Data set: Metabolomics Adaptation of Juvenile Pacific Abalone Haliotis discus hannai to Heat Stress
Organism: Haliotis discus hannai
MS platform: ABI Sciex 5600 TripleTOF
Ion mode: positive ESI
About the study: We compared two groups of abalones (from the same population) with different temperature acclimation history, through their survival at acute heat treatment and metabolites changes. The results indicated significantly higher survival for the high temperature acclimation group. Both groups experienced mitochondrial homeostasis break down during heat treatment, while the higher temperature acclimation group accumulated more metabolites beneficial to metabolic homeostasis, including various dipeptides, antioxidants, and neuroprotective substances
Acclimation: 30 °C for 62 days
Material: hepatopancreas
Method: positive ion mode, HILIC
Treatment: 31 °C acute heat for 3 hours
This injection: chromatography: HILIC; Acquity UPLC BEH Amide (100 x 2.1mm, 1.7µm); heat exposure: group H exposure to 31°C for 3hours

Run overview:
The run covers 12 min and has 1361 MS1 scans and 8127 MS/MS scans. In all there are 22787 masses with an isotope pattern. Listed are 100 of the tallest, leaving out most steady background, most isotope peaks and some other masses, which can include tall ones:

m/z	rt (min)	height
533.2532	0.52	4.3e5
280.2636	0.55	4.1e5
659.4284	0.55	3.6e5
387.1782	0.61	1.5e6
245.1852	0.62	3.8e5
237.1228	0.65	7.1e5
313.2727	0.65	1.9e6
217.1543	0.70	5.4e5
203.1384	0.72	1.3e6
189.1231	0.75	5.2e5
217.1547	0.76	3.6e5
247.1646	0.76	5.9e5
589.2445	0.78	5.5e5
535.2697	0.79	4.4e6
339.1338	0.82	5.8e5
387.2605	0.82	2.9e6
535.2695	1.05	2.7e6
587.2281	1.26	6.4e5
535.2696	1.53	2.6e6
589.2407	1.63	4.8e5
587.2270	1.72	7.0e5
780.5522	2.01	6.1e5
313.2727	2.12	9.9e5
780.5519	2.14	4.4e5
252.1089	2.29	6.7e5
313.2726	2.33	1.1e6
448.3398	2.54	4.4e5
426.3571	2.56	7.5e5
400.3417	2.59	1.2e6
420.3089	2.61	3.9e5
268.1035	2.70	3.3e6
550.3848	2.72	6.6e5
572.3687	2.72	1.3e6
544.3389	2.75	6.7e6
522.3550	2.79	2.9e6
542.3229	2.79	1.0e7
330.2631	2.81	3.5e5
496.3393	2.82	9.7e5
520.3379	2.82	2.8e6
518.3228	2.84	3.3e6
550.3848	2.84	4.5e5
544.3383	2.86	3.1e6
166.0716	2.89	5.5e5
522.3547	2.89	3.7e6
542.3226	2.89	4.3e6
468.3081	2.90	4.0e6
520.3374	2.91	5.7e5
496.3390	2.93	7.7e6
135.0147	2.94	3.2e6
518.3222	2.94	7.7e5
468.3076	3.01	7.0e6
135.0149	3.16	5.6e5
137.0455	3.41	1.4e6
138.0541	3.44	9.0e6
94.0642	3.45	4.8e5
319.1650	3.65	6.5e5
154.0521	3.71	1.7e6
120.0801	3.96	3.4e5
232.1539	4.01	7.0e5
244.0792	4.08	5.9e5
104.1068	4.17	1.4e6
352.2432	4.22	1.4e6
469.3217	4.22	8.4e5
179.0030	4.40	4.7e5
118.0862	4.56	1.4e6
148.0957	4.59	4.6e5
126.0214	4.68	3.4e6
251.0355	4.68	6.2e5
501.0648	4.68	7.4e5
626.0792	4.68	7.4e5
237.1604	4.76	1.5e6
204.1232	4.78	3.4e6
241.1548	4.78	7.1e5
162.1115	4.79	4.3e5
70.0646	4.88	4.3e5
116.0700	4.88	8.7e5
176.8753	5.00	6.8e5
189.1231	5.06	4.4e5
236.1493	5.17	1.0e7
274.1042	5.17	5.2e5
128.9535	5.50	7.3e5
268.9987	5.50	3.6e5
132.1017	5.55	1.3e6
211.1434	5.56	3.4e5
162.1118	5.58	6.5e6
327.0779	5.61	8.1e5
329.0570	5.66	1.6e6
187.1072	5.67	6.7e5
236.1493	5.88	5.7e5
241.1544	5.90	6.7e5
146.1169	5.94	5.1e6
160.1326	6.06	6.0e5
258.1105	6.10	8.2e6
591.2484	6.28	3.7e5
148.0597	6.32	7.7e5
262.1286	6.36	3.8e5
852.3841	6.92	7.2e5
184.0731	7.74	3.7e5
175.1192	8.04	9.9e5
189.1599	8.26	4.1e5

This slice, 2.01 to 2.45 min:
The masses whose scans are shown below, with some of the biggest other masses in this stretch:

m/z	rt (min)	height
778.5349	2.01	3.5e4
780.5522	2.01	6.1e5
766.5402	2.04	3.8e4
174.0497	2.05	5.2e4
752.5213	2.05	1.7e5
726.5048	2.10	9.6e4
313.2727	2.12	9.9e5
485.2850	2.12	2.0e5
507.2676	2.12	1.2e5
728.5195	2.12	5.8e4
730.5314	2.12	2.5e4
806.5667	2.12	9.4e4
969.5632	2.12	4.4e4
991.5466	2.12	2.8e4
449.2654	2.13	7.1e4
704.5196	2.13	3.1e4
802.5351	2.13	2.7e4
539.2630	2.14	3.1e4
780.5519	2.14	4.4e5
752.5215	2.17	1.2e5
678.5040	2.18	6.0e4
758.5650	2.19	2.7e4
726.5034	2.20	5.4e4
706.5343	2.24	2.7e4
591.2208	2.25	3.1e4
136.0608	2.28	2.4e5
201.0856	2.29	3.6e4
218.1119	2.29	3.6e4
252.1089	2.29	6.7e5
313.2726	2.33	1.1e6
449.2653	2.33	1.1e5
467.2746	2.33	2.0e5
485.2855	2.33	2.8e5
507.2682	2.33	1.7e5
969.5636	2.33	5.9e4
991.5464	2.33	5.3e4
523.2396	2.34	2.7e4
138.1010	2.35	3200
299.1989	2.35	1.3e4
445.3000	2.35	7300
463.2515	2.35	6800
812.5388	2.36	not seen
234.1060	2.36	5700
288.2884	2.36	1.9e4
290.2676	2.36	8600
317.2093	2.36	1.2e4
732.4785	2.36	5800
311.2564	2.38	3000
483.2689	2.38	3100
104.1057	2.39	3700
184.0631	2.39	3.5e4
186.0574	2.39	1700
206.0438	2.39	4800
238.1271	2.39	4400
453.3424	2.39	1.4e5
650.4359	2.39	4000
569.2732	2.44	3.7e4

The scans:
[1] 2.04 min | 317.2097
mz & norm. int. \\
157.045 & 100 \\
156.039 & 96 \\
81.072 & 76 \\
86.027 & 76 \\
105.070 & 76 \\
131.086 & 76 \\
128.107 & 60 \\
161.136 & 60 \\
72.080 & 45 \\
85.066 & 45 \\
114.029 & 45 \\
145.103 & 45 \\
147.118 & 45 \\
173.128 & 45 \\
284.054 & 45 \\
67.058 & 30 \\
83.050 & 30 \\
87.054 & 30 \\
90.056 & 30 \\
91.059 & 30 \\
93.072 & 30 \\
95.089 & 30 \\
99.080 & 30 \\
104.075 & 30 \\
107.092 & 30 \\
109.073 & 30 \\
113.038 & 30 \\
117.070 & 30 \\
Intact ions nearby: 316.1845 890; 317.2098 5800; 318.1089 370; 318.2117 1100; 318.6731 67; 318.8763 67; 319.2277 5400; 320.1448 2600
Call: By mass alone: 145.103 C11H13+, 93.072 C7H9+, 90.056 C3H8NO2+, 81.072 C6H9+, 72.080 C4H10N+. No confident formula. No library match.

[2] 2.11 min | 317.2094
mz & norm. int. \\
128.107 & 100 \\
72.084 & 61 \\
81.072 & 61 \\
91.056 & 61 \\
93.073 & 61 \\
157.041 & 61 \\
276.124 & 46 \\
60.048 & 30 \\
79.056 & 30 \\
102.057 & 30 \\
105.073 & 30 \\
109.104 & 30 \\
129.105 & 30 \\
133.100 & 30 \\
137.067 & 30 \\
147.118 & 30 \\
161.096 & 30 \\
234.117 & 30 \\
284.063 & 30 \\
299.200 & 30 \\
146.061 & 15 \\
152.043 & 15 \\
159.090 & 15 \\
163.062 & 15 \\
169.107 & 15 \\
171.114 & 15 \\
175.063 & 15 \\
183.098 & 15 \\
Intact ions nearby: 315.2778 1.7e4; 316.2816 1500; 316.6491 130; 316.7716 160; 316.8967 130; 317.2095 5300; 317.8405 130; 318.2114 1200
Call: Best ion formula, uncertain: C20H29O3+. Much of the strong signal is not assigned to this ion.

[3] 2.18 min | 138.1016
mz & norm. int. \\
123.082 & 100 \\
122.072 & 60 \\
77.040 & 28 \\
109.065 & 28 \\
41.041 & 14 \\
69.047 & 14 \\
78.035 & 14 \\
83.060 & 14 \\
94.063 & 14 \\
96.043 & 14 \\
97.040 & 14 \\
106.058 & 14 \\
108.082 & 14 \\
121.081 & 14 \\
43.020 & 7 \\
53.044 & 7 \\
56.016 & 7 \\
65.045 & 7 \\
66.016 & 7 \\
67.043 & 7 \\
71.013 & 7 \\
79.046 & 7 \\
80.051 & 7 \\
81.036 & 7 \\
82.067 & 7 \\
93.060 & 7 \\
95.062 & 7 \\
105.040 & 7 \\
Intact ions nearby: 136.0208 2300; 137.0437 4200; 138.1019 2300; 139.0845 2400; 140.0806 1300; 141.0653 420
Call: Best ion formula, uncertain: C7H12N3+.

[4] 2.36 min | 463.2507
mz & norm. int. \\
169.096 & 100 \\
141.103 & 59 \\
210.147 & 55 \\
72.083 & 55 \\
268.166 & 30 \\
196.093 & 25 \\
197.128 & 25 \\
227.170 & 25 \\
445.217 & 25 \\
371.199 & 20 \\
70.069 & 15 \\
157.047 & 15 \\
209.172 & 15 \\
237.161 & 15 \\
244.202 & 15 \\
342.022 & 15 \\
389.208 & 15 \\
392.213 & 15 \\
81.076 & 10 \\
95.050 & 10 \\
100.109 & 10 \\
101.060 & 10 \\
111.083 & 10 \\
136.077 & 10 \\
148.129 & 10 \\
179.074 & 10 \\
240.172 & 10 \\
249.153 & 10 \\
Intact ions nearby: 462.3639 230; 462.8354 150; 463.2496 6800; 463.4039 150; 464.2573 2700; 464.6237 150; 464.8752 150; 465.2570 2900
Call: By mass alone: 111.083 C7H11O+, 72.083 C4H10N+. No confident formula. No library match.

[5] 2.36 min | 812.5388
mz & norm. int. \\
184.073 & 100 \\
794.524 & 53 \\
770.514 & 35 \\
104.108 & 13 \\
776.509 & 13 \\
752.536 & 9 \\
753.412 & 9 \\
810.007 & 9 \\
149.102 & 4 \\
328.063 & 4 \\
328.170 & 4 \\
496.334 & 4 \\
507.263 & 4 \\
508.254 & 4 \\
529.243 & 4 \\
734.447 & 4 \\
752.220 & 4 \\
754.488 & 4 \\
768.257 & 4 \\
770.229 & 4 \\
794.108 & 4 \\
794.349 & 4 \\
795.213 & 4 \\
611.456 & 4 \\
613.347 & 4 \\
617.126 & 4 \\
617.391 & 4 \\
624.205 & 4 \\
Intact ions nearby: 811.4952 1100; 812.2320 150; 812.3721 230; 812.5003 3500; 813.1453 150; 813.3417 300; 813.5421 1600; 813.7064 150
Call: Tentatively the lipid PC 36:5;O2 (C44H78NO10P, [M+H]+). (p = 0.58).
Fragment ions:
m/z 496.334 C27H46NO7+
m/z 184.073 C5H15NO4P+
m/z 104.108 C5H14NO+

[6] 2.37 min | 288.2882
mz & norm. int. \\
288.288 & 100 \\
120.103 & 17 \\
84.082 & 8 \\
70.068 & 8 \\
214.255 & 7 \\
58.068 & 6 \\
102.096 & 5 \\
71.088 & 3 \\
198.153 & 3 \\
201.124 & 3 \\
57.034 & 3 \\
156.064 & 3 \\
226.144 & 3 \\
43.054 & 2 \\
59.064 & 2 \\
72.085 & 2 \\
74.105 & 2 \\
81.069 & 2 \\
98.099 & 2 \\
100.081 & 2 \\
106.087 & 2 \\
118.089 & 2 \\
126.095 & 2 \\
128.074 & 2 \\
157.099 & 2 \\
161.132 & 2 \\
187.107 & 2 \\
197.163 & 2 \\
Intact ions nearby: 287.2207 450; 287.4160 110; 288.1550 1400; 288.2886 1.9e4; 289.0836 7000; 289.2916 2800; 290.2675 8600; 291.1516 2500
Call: By mass alone: 120.103 C5H14NO2+, 106.087 C4H12NO2+, 84.082 C5H10N+, 71.088 C5H11+, 57.034 C3H5O+, 43.054 C3H7+. Possible markers: 84.082 (lysine or pipecolate immonium). No confident formula. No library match.

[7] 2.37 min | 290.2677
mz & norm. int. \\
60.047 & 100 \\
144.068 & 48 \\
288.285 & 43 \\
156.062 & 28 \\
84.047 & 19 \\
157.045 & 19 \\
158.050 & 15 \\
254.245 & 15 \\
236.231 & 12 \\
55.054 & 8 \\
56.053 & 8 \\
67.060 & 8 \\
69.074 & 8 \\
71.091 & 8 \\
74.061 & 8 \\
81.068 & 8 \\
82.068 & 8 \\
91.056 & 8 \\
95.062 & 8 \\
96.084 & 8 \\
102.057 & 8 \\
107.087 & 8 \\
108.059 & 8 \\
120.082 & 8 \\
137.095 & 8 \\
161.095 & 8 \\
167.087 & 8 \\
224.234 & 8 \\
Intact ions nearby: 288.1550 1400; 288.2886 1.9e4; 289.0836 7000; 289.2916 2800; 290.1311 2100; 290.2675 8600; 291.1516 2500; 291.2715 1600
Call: By mass alone: 74.061 C3H8NO+, 55.054 C4H7+. No confident formula. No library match.

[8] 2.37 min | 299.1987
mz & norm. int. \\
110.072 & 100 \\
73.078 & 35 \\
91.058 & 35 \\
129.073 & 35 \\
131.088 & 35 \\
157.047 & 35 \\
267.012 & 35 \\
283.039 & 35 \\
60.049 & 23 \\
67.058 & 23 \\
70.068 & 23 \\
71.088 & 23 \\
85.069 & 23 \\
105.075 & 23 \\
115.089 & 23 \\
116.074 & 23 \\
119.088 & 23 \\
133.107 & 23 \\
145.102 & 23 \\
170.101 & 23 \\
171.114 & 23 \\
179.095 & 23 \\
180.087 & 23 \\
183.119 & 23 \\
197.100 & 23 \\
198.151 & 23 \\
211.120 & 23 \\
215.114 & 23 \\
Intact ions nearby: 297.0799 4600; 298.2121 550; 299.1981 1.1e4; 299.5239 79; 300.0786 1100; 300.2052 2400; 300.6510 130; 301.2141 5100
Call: Best ion formula, uncertain: C20H27O2+. Much of the strong signal is not assigned to this ion.

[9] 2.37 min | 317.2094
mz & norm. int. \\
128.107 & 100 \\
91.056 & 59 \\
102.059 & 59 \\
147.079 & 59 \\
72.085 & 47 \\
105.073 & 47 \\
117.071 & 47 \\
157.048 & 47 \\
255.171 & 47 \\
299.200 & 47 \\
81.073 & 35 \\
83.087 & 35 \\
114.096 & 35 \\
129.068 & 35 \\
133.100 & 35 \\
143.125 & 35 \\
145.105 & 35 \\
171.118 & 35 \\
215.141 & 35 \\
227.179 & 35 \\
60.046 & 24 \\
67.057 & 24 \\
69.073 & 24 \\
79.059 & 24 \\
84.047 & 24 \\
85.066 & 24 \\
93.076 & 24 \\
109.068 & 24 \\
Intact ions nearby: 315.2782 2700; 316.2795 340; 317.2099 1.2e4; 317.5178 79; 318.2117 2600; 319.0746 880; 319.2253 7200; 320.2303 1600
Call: Best ion formula, uncertain: C20H29O3+. Much of the strong signal is not assigned to this ion.

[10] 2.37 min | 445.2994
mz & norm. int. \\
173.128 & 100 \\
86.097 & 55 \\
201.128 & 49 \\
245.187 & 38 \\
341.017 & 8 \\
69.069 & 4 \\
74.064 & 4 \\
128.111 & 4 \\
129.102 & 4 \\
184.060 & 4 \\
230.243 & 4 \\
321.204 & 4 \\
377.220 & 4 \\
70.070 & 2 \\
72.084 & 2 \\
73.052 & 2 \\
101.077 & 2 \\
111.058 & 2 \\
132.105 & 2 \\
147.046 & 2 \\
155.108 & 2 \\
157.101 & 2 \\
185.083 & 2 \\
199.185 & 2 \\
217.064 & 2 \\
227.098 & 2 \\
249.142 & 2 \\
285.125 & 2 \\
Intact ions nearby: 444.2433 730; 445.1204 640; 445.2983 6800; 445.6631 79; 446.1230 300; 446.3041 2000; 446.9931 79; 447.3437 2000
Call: C21H41N4O6+; most likely C21H40N4O6 as [M+H]+. No structure assigned. (p = 0.95).
Fragment ions:
m/z 321.204 C14H29N2O6+ (C7H12N2 lost)
m/z 245.187 C12H25N2O3+
m/z 129.102 C6H13N2O+
m/z 86.097 C5H12N+
m/z 69.069 C5H9+

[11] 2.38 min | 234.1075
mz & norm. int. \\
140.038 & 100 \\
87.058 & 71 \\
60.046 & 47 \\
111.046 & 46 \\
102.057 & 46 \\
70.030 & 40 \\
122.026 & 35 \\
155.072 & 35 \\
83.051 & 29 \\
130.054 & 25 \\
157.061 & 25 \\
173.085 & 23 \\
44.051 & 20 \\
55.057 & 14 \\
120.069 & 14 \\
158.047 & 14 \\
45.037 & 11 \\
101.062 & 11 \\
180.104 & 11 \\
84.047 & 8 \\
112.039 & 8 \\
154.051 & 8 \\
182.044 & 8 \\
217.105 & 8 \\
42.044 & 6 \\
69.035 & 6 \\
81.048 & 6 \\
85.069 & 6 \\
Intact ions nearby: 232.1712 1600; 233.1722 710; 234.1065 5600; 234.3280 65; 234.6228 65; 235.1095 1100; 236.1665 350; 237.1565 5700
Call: By mass alone: 70.030 C3H4NO+, 60.046 C2H6NO+, 44.051 C2H6N+. No confident formula. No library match.

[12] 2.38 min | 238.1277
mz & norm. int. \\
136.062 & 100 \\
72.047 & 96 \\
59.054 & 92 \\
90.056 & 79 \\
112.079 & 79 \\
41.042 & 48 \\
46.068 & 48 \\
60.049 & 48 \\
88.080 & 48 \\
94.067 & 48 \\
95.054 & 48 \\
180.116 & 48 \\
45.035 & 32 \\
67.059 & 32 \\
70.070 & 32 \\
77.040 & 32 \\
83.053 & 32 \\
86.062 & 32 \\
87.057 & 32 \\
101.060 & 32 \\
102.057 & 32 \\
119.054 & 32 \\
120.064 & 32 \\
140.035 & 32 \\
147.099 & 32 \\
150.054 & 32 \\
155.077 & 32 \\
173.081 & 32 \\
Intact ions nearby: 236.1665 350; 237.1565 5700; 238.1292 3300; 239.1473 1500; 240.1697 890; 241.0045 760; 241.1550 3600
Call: By mass alone: 94.067 C6H8N+, 90.056 C3H8NO2+, 87.057 C3H7N2O+, 86.062 C4H8NO+, 45.035 C2H5O+. No confident formula. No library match.

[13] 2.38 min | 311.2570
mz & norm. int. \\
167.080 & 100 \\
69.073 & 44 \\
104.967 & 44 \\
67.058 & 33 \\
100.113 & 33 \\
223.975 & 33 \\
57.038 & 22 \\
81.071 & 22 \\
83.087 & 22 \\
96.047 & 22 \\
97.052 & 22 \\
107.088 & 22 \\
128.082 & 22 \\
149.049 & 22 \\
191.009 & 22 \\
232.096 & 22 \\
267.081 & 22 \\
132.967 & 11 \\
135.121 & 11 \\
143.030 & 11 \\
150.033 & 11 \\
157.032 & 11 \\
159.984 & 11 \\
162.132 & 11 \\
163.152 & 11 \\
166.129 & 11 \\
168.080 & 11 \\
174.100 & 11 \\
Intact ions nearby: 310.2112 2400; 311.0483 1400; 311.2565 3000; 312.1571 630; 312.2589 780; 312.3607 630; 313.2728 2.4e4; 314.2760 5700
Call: Best ion formula, uncertain: C19H35O3+. A better scan would help confirm this. Much of the strong signal is not assigned to this ion.

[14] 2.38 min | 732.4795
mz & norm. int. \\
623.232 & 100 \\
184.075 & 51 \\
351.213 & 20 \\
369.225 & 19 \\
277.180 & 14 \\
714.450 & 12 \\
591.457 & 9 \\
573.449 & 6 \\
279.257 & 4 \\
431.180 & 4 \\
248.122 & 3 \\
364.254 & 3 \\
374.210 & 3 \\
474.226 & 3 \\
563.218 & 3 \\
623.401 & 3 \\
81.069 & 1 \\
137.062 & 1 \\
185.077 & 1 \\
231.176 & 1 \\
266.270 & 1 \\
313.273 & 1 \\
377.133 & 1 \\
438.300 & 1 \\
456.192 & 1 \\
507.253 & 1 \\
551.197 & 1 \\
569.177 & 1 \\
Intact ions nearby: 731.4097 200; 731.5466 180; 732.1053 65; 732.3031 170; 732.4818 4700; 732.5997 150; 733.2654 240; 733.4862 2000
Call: Best ion formula, uncertain: C38H71NO10P+. (p = 0.52).
Fragment ions:
m/z 573.449 C36H62O3P+
m/z 277.180 C17H25O3+
m/z 184.075 C5H15NO4P+

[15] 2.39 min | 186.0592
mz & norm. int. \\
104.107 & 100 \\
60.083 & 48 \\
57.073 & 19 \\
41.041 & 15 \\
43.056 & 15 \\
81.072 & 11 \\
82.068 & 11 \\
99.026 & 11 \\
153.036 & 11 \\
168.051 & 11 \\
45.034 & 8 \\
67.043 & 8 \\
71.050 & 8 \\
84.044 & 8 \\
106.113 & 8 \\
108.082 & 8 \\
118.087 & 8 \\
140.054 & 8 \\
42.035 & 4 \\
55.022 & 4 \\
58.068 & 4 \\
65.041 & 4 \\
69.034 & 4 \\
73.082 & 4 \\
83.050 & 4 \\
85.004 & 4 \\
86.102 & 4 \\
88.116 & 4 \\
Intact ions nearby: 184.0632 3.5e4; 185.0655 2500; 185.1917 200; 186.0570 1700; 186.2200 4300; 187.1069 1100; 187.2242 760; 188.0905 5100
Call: Best ion formula, uncertain: C5H14NO4S+. The selected precursor is its M+2 isotope peak. The spectrum may be mixed.

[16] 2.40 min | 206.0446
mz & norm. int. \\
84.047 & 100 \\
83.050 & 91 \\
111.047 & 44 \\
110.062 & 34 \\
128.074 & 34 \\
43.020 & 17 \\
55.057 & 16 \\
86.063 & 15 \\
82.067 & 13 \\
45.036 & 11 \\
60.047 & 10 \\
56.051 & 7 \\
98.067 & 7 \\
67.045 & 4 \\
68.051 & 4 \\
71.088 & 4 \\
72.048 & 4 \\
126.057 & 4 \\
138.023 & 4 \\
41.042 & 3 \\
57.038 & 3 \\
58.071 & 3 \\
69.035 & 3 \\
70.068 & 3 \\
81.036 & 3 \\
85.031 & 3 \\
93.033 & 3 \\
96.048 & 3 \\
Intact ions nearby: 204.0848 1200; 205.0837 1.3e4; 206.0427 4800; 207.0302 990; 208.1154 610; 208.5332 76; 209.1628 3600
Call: The ion is C5H13NNaO4S+. This ion alone may not settle the call. Much of the strong signal is not assigned to this ion.

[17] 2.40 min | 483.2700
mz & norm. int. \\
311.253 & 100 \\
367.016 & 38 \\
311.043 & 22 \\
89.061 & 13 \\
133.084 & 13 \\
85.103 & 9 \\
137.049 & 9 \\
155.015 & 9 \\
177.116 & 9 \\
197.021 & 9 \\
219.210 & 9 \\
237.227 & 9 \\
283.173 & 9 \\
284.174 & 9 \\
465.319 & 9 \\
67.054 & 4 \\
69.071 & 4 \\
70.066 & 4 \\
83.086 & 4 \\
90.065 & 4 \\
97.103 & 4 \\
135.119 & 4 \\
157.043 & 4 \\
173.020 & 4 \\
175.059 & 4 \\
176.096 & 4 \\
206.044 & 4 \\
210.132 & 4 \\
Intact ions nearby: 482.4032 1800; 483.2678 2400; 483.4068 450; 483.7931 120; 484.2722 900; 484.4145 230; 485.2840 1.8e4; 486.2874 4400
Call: By mass alone: 89.061 C4H9O2+, 85.103 C6H13+. No confident formula. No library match.

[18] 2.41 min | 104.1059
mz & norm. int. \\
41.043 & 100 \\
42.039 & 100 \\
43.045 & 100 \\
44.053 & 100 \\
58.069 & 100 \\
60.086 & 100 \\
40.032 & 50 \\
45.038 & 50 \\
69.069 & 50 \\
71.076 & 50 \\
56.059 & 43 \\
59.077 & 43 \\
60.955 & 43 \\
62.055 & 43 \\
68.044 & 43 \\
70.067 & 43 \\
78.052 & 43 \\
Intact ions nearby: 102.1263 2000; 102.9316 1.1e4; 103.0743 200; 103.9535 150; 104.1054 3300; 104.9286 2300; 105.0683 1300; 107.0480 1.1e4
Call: The ion is C5H14NO+. Possibly formed in the source. Much of the strong signal is not assigned to this ion.

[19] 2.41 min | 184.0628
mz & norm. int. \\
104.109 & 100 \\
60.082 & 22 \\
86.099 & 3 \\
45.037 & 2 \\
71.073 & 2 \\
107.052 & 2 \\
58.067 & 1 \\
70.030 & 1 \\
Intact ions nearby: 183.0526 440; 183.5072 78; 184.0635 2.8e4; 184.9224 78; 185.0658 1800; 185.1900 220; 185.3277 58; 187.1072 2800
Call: The ion is C5H14NO4S+. (p = 1.00). Class: Organic sulfuric acids and derivatives.
Fragment ions:
m/z 104.109 C5H14NO+ (SO3 lost)
m/z 60.082 C3H10N+ (C2H4O4S lost)

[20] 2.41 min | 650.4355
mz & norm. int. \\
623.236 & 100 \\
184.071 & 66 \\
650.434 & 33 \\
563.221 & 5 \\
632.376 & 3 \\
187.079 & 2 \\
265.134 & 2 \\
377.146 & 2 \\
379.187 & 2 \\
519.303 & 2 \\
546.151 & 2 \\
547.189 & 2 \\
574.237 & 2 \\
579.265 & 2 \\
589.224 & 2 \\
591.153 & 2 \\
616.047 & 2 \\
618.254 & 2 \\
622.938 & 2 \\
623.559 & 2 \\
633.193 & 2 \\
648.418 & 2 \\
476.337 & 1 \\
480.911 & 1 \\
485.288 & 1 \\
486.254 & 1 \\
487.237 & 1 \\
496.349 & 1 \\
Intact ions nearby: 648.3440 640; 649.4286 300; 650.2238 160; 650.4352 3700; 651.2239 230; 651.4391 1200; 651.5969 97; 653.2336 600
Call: Best ion formula, uncertain: C33H65NO9P+. Much of the strong signal is not assigned to this ion.

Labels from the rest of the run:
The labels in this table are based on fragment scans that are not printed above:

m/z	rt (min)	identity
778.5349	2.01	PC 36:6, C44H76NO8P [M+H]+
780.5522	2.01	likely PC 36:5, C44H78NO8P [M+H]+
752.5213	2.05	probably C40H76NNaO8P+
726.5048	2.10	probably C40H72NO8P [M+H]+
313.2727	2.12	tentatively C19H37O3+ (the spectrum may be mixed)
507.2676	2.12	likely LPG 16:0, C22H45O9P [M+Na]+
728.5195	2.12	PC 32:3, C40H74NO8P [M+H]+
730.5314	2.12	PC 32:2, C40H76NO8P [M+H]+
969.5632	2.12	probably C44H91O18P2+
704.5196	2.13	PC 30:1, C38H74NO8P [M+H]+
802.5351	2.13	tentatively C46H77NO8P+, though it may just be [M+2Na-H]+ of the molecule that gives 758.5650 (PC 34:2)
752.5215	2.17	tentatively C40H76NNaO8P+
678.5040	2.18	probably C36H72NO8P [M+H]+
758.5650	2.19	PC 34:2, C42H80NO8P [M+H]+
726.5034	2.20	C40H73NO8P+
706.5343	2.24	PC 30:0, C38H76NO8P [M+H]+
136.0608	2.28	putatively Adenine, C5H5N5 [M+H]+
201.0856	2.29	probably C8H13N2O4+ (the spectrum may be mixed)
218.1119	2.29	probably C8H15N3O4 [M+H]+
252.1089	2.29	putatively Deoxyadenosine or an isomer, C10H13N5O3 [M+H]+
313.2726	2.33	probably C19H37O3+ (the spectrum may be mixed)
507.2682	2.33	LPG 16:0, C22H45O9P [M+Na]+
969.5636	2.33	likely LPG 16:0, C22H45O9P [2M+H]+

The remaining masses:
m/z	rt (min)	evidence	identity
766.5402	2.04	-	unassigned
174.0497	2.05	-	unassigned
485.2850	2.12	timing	probably [M+H]+ of the molecule that gives 507.2676 (likely LPG 16:0)
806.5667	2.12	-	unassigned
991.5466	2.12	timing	probably [2M+Na]+ of the molecule that gives 507.2676 (likely LPG 16:0)
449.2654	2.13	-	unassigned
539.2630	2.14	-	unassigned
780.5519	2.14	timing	probably [M+Na]+ of the molecule that gives 758.5650 (PC 34:2)
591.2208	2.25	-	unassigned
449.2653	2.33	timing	probably [M+H-2H2O]+ of the molecule that gives 969.5636 (likely LPG 16:0)
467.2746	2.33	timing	probably [M+H-H2O]+ of the molecule that gives 969.5636 (likely LPG 16:0)
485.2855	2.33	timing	probably [M+H]+ of the molecule that gives 507.2682 (LPG 16:0)
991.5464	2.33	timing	probably [2M+Na]+ of the molecule that gives 507.2682 (LPG 16:0)
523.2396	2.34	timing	probably [M+K]+ of the molecule that gives 507.2682 (LPG 16:0)
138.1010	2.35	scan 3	tentatively C7H12N3+
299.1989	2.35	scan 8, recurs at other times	tentatively C20H27O2+ (the spectrum may be mixed) (perhaps background, or a peak's tail)
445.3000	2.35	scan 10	probably C21H40N4O6 [M+H]+
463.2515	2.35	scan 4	unassigned
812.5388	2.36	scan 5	tentatively PC 36:5;O2, C44H78NO10P [M+H]+ (not in the survey scan, so doubtful)
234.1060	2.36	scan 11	unassigned
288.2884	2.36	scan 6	unassigned
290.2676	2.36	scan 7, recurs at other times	unassigned (perhaps background, or a peak's tail)
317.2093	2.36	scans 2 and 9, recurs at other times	tentatively C20H29O3+ (the spectrum may be mixed) (perhaps background, or a peak's tail)
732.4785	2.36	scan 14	tentatively C38H71NO10P+
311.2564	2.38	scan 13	tentatively C19H35O3+ (the spectrum may be mixed)
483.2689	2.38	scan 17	unassigned
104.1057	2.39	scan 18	probably C5H14NO+ (the spectrum may be mixed)
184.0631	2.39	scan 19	C5H14NO4S+
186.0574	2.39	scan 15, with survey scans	probably an isotope peak of 184.0631
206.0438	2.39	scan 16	probably C5H13NNaO4S+ (the spectrum may be mixed)
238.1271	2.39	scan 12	unassigned
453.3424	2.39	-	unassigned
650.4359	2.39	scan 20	tentatively C33H65NO9P+ (the spectrum may be mixed)
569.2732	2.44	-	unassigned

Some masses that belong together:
- At 2.12 min, 3 masses probably come from one molecule, likely LPG 16:0 (C22H45O9P): 507.2676 [M+Na]+, 485.2850 [M+H]+ and 991.5466 [2M+Na]+.
- At 2.19 min, 2 masses probably come from one molecule, PC 34:2 (C42H80NO8P): 758.5650 [M+H]+ and 780.5519 [M+Na]+.
- At 2.33 min, 4 masses probably come from one molecule, LPG 16:0 (C22H45O9P): 507.2682 [M+Na]+, 485.2855 [M+H]+, 523.2396 [M+K]+ and 991.5464 [2M+Na]+.
- At 2.33 min, 3 masses probably come from one molecule, likely LPG 16:0 (C22H45O9P): 969.5636 [2M+H]+, 467.2746 [M+H-H2O]+ and 449.2653 [M+H-2H2O]+.